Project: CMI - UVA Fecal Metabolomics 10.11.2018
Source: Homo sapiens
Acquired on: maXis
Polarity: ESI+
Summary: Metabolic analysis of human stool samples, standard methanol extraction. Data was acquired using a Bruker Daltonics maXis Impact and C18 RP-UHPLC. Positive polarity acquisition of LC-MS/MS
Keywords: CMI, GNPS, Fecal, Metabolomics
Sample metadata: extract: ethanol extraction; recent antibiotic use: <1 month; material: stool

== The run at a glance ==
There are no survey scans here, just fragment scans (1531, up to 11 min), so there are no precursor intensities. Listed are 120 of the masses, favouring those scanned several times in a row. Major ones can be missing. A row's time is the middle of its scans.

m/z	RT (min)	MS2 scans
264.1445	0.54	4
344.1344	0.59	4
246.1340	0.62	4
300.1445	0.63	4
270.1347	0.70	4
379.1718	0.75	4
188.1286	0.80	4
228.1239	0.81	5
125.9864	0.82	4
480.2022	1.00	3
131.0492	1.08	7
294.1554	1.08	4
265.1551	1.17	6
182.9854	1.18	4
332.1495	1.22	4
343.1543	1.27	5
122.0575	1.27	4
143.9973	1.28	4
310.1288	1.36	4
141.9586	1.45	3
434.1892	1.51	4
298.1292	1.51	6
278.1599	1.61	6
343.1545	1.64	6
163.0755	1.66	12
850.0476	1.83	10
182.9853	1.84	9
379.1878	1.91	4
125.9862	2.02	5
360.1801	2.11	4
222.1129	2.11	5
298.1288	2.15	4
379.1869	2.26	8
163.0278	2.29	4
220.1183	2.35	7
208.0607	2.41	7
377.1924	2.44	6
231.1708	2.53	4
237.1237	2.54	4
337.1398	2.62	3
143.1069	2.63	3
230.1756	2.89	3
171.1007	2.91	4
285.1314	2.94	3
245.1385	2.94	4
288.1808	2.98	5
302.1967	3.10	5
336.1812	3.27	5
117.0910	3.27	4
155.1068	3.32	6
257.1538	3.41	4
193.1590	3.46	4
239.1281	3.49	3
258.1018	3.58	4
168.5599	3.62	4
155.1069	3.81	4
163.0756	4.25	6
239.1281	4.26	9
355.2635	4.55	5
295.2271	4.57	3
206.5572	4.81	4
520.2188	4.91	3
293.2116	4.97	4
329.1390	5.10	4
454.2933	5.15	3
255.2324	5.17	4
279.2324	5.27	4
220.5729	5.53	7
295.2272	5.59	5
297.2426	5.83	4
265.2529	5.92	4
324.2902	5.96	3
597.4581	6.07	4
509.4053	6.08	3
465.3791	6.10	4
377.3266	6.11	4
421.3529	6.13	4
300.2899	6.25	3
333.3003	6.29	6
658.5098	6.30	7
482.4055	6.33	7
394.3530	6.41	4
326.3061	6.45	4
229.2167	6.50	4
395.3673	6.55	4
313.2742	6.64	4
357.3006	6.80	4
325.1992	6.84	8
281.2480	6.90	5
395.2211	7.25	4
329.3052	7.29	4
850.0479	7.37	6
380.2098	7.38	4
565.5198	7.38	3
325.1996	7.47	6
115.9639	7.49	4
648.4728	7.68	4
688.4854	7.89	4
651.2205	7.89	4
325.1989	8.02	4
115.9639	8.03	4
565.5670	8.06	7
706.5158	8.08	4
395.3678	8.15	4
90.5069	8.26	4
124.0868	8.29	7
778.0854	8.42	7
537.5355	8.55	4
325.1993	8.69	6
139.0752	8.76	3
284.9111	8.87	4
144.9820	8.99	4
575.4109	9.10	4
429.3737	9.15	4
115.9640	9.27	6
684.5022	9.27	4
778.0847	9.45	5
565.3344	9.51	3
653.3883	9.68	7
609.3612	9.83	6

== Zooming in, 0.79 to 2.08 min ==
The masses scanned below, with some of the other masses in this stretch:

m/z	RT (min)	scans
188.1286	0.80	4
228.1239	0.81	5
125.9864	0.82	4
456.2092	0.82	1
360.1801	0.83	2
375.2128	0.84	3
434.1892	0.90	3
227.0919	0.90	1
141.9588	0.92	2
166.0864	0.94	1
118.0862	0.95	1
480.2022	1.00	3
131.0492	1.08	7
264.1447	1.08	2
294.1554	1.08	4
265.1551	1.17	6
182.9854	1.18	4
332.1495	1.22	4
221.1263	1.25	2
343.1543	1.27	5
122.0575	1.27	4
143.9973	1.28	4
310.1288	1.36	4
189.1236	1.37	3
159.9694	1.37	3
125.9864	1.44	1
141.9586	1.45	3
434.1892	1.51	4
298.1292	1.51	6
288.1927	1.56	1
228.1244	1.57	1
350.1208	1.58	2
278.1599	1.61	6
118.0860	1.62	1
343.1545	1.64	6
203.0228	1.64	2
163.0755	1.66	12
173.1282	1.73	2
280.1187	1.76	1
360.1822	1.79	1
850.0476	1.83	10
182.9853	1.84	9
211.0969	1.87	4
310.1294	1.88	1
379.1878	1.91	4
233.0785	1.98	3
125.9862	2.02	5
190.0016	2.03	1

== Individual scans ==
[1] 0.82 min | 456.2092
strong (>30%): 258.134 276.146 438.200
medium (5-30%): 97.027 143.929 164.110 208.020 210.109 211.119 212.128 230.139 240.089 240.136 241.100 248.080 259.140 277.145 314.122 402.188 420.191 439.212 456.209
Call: Tentative composition C18H34NO12+. This scan alone may not settle the call.

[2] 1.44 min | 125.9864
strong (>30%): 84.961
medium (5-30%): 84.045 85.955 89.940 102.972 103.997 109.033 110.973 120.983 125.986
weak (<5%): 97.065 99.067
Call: Reads as calcium adduct ion (CaC3H4NO2+).

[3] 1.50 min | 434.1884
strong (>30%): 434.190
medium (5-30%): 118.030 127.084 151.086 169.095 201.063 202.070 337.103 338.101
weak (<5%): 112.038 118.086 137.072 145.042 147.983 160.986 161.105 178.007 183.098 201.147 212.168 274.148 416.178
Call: Precursor loses H2O to 416.178. Small ions: 151.086 C8H11N2O+, 118.086 C5H12NO2+. Formula: undetermined. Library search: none.

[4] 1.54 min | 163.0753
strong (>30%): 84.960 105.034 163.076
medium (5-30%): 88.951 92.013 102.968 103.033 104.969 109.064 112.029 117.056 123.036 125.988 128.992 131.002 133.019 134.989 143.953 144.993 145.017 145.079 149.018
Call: Tentative composition C10H11O2+. May be an in-source fragment.

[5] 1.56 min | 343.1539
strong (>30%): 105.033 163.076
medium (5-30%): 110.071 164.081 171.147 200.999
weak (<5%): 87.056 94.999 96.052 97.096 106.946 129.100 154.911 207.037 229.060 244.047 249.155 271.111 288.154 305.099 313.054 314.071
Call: Likely Di(propylene glycol) dibenzoate, CC(COCC(C)OC(=O)c1ccccc1)OC(=O)c1ccccc1 or a close isomer (C20H22O5, [M+H]+).
Peaks:
  105.033 C7H5O+
  163.076 C10H11O2+
  271.111 C20H15O+
Possible structures for C20H22O5 [M+H]+ (probability):
  Di(propylene glycol) dibenzoate, CC(COCC(C)OC(=O)c1ccccc1)OC(=O)c1ccccc1 0.45
  2-(2-benzoyloxypropoxy)propyl benzoate, CC(COC(=O)c1ccccc1)OCC(C)OC(=O)c1ccccc1 0.06
  3-(3-benzoyloxypropoxy)propyl benzoate, O=C(OCCCOCCCOC(=O)c1ccccc1)c1ccccc1 0.06
  not listed 0.43

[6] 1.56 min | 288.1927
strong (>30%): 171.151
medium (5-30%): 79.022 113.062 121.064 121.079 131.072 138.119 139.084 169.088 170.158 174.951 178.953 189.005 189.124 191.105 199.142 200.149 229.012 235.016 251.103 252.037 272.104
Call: Tentative composition C13H26N3O4+. This scan alone may not settle the call.

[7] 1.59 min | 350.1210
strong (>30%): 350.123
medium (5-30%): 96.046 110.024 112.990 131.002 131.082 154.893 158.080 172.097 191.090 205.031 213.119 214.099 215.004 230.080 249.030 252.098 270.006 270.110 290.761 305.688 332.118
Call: Ion formula C15H21NNaO7+; adduct and structure open. This ion alone may not settle the call.

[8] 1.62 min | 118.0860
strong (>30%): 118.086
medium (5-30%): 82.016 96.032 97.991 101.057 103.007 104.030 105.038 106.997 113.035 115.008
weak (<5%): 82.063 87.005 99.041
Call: Ion formula C5H12NO2+; adduct and structure open. This scan alone may not settle the call.

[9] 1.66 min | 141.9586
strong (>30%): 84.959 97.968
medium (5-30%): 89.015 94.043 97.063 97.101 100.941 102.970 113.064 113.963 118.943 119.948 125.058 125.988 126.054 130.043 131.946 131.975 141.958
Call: Reads as inorganic or metal-containing ion.

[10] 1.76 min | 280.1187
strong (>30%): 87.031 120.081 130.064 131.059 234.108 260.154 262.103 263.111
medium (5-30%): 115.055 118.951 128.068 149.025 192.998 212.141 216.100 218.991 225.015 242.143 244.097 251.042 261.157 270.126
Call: Tentative composition C14H18NO5+. This ion alone may not settle the call. Some main peaks are unassigned, so the spectrum may be mixed.

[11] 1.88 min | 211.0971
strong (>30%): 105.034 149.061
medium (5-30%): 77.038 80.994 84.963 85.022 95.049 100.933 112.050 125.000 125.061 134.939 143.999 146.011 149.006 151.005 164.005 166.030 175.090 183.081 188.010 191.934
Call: Ion formula C11H15O4+; adduct and structure open. This scan alone may not settle the call.

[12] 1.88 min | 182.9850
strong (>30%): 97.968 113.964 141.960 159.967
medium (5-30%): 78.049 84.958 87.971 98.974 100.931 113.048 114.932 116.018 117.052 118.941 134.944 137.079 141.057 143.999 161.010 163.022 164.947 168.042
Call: Reads as inorganic or metal-containing ion.

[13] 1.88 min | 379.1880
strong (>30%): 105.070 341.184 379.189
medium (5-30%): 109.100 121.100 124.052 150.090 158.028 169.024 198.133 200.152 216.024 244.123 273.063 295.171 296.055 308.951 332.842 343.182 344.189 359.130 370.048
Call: Small ions: 169.024 C6H5N2O4+, 105.070 C8H9+. Formula: undetermined. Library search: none.

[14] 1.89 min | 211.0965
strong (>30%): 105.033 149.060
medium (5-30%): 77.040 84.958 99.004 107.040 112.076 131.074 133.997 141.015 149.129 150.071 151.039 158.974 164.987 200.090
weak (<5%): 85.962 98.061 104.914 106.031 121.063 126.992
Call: Ion C11H15O4+, likely [M+H]+ of C11H14O4; structure open. Likely class: Benzene and substituted derivatives.
Peaks:
  105.033 C7H5O+
  149.060 C9H9O2+ loss of C2H6O2
  151.039 C8H7O3+ loss of C3H8O
Possible structures for C11H14O4 [M+H]+ (probability):
  2-(2-Hydroxyethoxy)ethyl benzoate, O=C(OCCOCCO)c1ccccc1 0.39
  2-(methoxymethoxy)ethyl benzoate, COCOCCOC(=O)c1ccccc1 0.04
  not listed 0.57

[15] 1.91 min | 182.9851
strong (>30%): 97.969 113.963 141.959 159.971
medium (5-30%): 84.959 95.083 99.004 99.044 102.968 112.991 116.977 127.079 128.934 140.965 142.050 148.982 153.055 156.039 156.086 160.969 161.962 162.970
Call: Reads as inorganic or metal-containing ion.

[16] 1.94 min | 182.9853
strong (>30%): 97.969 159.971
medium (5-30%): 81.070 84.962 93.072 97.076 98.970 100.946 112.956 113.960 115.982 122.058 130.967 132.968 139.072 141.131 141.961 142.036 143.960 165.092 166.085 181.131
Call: Reads as inorganic or metal-containing ion.

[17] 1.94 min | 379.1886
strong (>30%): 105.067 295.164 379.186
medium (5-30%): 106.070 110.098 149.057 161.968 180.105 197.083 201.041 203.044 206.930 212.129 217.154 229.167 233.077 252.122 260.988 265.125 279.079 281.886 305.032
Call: Formula: undetermined. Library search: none.

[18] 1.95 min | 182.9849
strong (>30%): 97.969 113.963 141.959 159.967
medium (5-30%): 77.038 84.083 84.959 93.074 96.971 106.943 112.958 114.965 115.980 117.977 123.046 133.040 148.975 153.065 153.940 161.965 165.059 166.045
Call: Reads as inorganic or metal-containing ion.

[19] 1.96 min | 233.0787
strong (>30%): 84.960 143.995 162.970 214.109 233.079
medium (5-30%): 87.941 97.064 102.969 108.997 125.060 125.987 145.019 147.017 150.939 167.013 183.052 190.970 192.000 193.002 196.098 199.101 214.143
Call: Ion formula C11H14NaO4+; adduct and structure open. This ion alone may not settle the call. Some main peaks are unassigned, so the spectrum may be mixed.

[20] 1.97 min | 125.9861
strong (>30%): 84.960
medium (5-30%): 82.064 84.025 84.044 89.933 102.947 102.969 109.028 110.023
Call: Reads as inorganic or metal-containing ion. This scan alone may not settle the call.

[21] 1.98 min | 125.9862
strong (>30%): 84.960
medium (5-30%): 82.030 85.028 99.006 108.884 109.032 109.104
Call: Reads as inorganic or metal-containing ion.

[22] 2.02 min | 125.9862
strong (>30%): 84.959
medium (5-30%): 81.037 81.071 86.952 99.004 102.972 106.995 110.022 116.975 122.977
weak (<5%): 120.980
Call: Reads as calcium adduct ion (CaC3H4NO2+).

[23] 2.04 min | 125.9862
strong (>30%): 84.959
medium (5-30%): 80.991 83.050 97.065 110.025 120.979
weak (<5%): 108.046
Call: Reads as calcium adduct ion (CaC3H4NO2+).

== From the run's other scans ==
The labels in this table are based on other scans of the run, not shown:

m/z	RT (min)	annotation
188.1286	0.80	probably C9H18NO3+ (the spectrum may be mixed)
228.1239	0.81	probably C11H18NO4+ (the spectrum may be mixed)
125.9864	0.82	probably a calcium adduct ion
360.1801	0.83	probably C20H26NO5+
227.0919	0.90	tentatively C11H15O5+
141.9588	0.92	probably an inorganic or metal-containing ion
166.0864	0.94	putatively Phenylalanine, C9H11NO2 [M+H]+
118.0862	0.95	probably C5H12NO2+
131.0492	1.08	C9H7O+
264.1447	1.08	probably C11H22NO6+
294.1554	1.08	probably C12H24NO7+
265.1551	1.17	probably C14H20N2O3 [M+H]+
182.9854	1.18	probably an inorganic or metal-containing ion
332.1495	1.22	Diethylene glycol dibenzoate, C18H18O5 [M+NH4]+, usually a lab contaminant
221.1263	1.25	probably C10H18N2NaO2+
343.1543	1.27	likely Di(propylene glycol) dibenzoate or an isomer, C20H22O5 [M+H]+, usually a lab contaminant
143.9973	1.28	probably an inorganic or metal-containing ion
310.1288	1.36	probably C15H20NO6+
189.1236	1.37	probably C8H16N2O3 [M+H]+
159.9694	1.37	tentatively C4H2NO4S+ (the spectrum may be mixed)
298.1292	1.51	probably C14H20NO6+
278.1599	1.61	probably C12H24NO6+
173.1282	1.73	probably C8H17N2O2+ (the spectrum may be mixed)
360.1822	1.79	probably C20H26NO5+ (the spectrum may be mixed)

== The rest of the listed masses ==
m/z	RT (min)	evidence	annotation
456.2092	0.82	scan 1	tentatively C18H34NO12+
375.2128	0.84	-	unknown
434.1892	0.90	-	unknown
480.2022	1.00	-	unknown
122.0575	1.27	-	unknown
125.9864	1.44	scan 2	probably a calcium adduct ion
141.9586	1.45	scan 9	probably an inorganic or metal-containing ion
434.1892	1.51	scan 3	unknown
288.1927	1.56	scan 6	tentatively C13H26N3O4+
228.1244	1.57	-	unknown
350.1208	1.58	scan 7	probably C15H21NNaO7+
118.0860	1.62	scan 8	probably C5H12NO2+
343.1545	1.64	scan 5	likely Di(propylene glycol) dibenzoate or an isomer, C20H22O5 [M+H]+, usually a lab contaminant
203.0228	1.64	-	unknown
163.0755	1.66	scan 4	tentatively C10H11O2+
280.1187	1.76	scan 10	tentatively C14H18NO5+ (the spectrum may be mixed)
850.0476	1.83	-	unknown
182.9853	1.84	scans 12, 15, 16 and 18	probably an inorganic or metal-containing ion
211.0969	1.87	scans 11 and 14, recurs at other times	probably C11H14O4 [M+H]+ (perhaps background, or a peak's tail)
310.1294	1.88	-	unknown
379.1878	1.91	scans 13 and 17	unknown
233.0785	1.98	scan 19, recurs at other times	probably C11H14NaO4+ (the spectrum may be mixed) (perhaps background, or a peak's tail)
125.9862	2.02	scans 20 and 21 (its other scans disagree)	probably an inorganic or metal-containing ion
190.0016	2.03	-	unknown